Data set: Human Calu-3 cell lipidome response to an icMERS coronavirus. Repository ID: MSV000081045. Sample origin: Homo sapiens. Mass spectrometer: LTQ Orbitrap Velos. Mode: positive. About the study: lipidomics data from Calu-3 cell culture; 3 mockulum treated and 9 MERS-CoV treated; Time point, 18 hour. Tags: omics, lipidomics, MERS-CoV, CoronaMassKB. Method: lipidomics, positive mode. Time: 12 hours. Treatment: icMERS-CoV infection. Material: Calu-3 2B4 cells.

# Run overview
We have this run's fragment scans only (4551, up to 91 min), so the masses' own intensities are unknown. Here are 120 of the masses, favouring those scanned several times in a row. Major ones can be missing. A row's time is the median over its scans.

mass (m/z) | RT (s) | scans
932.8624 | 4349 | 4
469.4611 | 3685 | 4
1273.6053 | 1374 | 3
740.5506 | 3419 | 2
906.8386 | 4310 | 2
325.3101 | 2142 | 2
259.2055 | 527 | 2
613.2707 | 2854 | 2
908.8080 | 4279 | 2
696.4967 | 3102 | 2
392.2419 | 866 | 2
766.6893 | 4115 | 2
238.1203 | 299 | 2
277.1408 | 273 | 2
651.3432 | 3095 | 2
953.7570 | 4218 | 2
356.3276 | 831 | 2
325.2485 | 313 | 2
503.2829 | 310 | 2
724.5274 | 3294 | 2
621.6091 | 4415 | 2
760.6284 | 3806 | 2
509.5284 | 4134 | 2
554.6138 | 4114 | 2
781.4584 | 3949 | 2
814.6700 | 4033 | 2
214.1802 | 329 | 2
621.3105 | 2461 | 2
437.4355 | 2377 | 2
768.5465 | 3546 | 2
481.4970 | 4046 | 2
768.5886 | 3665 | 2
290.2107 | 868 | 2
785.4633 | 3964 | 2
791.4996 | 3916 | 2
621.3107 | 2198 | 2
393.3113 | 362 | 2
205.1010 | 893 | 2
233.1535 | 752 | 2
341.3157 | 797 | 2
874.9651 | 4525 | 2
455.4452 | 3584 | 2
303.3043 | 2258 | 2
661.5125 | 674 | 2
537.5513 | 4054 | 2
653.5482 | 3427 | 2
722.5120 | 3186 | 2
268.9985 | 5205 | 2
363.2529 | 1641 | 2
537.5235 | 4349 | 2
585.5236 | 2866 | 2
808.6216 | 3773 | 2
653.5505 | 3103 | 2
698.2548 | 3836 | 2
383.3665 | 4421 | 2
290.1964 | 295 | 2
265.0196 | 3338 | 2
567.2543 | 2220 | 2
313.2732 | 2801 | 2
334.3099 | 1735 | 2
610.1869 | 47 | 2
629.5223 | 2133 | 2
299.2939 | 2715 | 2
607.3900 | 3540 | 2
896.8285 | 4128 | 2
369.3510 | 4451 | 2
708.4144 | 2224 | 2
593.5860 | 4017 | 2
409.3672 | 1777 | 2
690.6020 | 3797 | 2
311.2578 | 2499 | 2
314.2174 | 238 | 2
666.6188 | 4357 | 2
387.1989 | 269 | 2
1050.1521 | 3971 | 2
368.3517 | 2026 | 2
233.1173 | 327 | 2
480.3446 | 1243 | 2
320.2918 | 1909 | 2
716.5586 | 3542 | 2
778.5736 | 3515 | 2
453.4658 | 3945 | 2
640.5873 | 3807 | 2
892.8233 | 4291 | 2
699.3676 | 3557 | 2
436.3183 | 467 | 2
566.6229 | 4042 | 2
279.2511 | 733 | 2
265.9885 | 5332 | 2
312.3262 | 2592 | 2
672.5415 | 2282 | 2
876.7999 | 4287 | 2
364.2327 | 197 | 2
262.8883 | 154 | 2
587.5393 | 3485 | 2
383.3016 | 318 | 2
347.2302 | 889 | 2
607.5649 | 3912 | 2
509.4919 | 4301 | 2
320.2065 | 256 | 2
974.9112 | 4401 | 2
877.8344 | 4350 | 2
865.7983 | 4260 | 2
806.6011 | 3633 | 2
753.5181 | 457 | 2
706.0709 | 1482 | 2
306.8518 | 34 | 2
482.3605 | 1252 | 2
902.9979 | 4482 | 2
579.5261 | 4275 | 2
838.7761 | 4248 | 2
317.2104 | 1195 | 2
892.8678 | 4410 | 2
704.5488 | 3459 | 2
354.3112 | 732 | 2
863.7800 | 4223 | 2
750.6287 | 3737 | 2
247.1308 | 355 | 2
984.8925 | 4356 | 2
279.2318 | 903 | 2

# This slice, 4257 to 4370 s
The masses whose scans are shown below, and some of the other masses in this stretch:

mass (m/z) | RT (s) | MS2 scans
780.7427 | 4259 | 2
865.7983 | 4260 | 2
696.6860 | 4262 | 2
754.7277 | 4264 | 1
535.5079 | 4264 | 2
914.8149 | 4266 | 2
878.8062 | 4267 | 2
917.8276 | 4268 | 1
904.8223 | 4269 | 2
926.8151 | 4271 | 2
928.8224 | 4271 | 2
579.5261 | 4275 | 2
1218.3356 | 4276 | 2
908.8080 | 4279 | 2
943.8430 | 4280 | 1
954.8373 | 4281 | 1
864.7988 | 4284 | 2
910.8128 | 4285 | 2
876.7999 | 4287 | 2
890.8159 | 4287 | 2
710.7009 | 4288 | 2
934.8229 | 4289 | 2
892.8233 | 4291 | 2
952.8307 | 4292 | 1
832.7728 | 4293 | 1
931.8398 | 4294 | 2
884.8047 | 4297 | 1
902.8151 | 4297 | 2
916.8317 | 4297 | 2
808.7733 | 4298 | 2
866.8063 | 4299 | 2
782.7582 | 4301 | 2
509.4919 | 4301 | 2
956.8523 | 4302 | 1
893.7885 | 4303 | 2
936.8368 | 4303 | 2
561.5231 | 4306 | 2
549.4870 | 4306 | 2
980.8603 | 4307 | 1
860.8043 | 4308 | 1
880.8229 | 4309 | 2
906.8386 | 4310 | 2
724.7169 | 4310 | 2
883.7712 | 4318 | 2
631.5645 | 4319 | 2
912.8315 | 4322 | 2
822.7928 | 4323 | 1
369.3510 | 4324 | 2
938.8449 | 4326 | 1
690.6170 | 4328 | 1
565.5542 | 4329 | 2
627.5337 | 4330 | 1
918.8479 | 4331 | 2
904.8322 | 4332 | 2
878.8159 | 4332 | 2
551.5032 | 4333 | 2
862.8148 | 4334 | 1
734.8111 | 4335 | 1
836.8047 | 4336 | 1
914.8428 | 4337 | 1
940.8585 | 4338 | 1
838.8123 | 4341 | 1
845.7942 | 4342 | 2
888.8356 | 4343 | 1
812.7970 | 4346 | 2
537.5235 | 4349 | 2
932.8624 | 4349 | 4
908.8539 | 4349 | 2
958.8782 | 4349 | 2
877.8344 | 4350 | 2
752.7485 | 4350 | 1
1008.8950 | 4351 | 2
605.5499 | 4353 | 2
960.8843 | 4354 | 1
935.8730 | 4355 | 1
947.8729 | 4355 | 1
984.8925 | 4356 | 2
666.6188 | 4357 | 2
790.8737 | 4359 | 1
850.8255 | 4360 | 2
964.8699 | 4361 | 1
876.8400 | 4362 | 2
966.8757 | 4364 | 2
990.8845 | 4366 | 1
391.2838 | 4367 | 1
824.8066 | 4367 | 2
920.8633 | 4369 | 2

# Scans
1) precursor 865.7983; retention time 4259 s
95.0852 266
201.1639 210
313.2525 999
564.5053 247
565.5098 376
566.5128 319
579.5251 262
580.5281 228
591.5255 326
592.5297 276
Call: Tentative composition C53H105N2O6+. This ion alone may not settle the call.
Fragment ions:
592.5297 C37H70NO4+
580.5281 C36H70NO4+
566.5128 C35H68NO4+
313.2525 C22H33O+
201.1639 C15H21+
95.0852 C7H11+

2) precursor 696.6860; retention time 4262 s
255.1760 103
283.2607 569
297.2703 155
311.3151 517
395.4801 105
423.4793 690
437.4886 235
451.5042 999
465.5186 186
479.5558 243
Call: Tentative composition C44H90NO4+.

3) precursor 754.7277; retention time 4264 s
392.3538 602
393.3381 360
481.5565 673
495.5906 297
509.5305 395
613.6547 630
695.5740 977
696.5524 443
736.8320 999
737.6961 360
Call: Tentative composition C47H96NO5+.

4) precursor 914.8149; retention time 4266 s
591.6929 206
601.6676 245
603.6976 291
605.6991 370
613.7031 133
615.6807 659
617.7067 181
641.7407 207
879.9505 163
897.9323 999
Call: Tentative composition C58H108NO6+.

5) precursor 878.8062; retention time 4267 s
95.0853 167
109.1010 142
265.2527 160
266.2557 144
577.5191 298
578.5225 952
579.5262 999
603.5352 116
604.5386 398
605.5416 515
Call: By mass alone: 109.1010 C8H13+, 95.0853 C7H11+.

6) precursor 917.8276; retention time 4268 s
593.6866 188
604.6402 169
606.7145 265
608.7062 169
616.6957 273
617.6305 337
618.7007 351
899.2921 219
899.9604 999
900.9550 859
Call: Tentative composition C57H109N2O6+. A better scan would help confirm this.

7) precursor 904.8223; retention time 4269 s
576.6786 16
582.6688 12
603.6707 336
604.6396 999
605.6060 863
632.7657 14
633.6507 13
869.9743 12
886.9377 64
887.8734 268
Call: Tentative composition C57H108NO6+. What was isolated is the M+2 isotope of that ion.

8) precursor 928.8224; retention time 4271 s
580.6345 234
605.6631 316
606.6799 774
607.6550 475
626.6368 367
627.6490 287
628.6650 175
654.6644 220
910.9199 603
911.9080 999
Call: The ion is C59H108NO6+. What was isolated is the M+2 isotope of that ion.

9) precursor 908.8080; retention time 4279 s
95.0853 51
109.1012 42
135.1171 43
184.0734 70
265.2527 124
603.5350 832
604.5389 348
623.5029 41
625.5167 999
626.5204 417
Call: Tentative composition C59H106NO5+. This ion alone may not settle the call.

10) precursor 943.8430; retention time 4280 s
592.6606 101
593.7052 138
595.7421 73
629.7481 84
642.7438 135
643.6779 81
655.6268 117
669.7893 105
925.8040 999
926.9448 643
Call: Tentative composition C59H111N2O6+. This ion alone may not settle the call.

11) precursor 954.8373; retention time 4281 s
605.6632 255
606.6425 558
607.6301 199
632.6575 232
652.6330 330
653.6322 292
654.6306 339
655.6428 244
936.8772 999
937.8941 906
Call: Tentative composition C61H110NO6+. What was isolated is the M+2 isotope of that ion.

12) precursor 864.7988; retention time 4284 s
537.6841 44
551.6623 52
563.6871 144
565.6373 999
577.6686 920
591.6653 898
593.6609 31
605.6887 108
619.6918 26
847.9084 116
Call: Tentative composition C54H106NO6+. A better scan would help confirm this.

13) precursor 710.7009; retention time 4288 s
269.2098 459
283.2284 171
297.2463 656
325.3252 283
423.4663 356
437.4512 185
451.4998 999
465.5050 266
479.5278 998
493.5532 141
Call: Tentative composition C45H92NO4+.

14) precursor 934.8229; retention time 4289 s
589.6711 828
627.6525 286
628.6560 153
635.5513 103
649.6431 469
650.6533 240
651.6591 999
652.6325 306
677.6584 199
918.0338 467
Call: Tentative composition C61H108NO5+. A better scan would help confirm this.

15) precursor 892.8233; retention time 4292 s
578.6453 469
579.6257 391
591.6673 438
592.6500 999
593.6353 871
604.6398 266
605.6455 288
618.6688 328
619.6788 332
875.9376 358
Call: The ion is C56H108NO6+. What was isolated is the M+2 isotope of that ion.

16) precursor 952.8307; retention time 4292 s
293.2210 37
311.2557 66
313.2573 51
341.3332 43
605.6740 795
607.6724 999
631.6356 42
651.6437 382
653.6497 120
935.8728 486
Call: Tentative composition C61H110NO6+.

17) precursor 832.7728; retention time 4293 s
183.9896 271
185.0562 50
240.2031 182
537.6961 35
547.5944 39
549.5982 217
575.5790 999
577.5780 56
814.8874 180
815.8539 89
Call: Tentative composition C53H102NO5+.

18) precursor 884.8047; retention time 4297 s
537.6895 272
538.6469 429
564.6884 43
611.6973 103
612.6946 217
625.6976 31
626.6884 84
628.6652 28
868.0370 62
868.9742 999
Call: Tentative composition C57H106NO5+. This ion alone may not settle the call.

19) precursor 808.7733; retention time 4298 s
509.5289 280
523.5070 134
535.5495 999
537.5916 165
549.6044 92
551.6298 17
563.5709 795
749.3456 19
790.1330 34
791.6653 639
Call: Tentative composition C51H102NO5+.

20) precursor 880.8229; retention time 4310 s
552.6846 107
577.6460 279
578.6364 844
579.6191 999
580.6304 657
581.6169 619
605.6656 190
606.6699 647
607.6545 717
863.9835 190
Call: The ion is C55H108NO6+. What was isolated is the M+2 isotope of that ion.

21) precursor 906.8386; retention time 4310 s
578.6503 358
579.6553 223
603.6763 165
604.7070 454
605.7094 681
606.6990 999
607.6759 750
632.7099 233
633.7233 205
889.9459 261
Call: Tentative composition C57H110NO6+. What was isolated is the M+2 isotope of that ion.

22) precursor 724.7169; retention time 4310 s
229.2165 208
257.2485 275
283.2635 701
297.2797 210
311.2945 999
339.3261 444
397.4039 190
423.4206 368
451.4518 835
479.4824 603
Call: Tentative composition C46H94NO4+.
Fragment ions:
479.4824 C32H63O2+
451.4518 C30H59O2+
423.4206 C28H55O2+
397.4039 C26H53O2+
339.3261 C22H43O2+
311.2945 C20H39O2+
297.2797 C19H37O2+
283.2635 C18H35O2+
257.2485 C16H33O2+
229.2165 C14H29O2+

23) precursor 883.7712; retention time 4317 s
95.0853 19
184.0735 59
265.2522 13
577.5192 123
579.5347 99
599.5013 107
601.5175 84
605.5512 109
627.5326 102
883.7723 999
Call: By mass alone: 95.0853 C7H11+.

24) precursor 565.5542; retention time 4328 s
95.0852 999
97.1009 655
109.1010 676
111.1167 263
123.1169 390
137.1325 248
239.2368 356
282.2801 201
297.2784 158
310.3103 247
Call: Candidate ion formulas, none certain: C37H73O3+ 0.73. The first would be C37H72O3 as [M+H]+. If C37H73O3+: fragments: 297.2784 C19H37O2+, 239.2368 C16H31O+, 137.1325 C10H17+, 123.1169 C9H15+, 111.1167 C8H15+, 109.1010 C8H13+, 97.1009 C7H13+, 95.0852 C7H11+.

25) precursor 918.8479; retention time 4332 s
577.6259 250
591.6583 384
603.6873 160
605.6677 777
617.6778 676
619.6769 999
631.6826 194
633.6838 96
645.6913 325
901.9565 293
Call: Tentative composition C58H112NO6+. A better scan would help confirm this.

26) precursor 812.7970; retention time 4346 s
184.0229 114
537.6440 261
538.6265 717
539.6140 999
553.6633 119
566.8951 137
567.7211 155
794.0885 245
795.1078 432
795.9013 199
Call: Tentative composition C51H104NO5+. What was isolated is the M+2 isotope of that ion.

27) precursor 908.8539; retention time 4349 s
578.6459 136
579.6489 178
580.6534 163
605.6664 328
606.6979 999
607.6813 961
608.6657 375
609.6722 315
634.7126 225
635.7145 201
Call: Tentative composition C57H112NO6+. What was isolated is the M+2 isotope of that ion.

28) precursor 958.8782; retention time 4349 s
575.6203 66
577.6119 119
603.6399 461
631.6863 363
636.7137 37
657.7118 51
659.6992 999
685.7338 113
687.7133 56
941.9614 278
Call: Tentative composition C61H116NO6+. A better scan would help confirm this.

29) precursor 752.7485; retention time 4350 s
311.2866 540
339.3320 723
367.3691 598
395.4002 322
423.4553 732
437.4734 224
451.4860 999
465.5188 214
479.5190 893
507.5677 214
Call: Tentative composition C48H98NO4+.
Fragment ions:
479.5190 C33H67O+
451.4860 C31H63O+
437.4734 C30H61O+
423.4553 C29H59O+

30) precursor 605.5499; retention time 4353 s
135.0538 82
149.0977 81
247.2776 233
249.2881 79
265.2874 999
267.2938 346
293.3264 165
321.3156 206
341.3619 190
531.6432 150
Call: Tentative composition C39H73O4+.

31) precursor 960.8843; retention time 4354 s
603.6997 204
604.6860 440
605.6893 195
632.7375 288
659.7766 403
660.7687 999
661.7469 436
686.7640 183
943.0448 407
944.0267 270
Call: The ion is C61H116NO6+. What was isolated is the M+2 isotope of that ion.

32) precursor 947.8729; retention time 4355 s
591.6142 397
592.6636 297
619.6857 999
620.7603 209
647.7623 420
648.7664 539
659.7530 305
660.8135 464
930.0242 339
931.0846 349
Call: Tentative composition C59H115N2O6+. This ion alone may not settle the call.

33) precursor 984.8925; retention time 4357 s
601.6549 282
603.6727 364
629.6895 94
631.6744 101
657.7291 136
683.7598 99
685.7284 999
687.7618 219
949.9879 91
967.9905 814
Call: Tentative composition C63H118NO6+. A better scan would help confirm this.

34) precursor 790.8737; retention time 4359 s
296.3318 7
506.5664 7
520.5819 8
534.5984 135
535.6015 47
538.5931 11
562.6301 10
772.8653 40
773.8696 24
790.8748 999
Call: [M+H]+ of C54H111NO; a weak lead is N,N-dioctadecyloctadecan-1-amine oxide, CCCCCCCCCCCCCCCCCC[N+]([O-])(CCCCCCCCCCCCCCCCCC)CCCCCCCCCCCCCCCCCC or something close to it.
Fragment ions:
790.8748 C54H112NO+ (precursor)
772.8653 C54H110N+
562.6301 C39H80N+
538.5931 C36H76NO+
534.5984 C37H76N+
520.5819 C36H74N+
506.5664 C35H72N+
296.3318 C20H42N+

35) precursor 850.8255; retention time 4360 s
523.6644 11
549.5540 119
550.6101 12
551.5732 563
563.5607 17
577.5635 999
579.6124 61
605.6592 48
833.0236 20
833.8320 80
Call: Tentative composition C54H108NO5+. A better scan would help confirm this.

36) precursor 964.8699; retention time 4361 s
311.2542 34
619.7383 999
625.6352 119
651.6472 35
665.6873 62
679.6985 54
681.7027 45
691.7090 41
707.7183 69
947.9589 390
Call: The ion is C63H114NO5+. A better scan would help confirm this.

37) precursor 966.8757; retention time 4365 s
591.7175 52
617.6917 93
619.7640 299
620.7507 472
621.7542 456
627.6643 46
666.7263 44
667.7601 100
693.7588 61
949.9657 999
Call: Tentative composition C63H114NO5+. What was isolated is the M+2 isotope of that ion.

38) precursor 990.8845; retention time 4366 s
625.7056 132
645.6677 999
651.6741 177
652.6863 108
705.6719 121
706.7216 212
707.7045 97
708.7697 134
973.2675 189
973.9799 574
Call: Tentative composition C65H116NO5+. A better scan would help confirm this.

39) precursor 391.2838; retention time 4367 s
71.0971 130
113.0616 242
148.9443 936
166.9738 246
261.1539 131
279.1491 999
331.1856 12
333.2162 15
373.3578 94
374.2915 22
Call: Tentative composition C24H39O4+. A better scan would help confirm this. Some main peaks are unassigned, so the spectrum may be mixed.

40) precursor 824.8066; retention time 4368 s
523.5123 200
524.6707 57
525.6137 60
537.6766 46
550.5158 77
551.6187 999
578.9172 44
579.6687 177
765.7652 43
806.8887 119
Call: Tentative composition C52H106NO5+. A better scan would help confirm this.

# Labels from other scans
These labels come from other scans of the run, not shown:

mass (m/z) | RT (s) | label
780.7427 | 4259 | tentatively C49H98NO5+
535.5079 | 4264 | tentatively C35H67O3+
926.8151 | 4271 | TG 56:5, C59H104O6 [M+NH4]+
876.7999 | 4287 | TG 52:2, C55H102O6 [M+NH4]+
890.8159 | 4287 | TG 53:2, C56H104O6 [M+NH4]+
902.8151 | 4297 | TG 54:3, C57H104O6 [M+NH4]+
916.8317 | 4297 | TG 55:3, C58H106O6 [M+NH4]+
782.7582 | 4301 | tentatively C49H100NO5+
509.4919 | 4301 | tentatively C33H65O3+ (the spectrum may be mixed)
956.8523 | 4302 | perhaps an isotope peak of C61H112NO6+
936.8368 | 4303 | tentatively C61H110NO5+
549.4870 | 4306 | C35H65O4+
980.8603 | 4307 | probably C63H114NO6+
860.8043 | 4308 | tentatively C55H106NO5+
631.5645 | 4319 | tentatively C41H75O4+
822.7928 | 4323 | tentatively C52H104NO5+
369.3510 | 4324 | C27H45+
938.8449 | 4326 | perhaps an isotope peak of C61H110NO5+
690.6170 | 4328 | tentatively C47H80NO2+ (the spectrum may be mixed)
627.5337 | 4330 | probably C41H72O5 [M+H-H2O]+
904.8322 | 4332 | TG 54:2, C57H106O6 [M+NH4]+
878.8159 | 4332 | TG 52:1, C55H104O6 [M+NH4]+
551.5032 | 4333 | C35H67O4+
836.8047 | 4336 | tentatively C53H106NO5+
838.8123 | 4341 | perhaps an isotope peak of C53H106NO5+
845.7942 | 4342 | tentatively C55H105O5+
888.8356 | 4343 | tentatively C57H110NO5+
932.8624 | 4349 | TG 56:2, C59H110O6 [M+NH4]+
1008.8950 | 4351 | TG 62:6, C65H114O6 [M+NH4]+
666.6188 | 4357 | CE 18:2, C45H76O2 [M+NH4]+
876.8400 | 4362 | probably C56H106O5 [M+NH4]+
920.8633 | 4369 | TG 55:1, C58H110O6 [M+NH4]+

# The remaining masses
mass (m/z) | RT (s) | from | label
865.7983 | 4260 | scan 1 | tentatively C53H105N2O6+
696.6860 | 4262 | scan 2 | tentatively C44H90NO4+
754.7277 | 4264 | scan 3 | tentatively C47H96NO5+
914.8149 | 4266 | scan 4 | tentatively C58H108NO6+
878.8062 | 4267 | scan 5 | unlabelled
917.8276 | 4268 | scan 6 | tentatively C57H109N2O6+
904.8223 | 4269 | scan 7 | perhaps an isotope peak of C57H108NO6+
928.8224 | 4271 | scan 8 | perhaps an isotope peak of C59H108NO6+
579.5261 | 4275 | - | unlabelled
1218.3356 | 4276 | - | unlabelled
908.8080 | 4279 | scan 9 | tentatively C59H106NO5+
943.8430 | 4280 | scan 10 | tentatively C59H111N2O6+
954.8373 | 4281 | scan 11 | perhaps an isotope peak of C61H110NO6+
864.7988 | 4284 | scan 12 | tentatively C54H106NO6+
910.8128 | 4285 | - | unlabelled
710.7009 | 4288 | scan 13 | tentatively C45H92NO4+
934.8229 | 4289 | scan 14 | tentatively C61H108NO5+
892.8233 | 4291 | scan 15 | perhaps an isotope peak of C56H108NO6+
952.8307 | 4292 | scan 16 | tentatively C61H110NO6+
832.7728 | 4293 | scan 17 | tentatively C53H102NO5+
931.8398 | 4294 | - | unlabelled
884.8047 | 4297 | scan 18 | tentatively C57H106NO5+
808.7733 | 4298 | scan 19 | tentatively C51H102NO5+
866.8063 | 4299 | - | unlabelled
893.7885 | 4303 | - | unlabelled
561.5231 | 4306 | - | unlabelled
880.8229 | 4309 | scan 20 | perhaps an isotope peak of C55H108NO6+
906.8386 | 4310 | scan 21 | perhaps an isotope peak of C57H110NO6+
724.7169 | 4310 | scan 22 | tentatively C46H94NO4+
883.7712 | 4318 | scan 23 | unlabelled
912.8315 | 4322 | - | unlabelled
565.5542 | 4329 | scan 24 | unlabelled
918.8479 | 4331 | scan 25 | tentatively C58H112NO6+
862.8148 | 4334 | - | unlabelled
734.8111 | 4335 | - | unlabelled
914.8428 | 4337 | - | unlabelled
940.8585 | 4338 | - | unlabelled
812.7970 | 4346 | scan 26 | perhaps an isotope peak of C51H104NO5+
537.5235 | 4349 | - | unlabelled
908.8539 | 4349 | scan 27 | perhaps an isotope peak of C57H112NO6+
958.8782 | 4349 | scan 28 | tentatively C61H116NO6+
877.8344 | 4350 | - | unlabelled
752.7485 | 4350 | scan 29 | tentatively C48H98NO4+
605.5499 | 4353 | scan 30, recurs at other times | tentatively C39H73O4+ (perhaps background, or a peak's tail)
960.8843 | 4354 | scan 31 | perhaps an isotope peak of C61H116NO6+
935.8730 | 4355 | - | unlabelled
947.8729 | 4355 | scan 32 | tentatively C59H115N2O6+
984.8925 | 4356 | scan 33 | tentatively C63H118NO6+
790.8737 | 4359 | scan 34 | tentatively N,N-dioctadecyloctadecan-1-amine oxide or an isomer, C54H111NO [M+H]+, usually a lab contaminant
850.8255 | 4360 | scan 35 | tentatively C54H108NO5+
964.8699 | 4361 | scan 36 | probably C63H114NO5+
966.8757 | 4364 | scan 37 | perhaps an isotope peak of C63H114NO5+
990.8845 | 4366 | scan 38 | tentatively C65H116NO5+
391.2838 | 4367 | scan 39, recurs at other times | tentatively C24H39O4+ (the spectrum may be mixed) (perhaps background, or a peak's tail)
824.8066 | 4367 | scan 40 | tentatively C52H106NO5+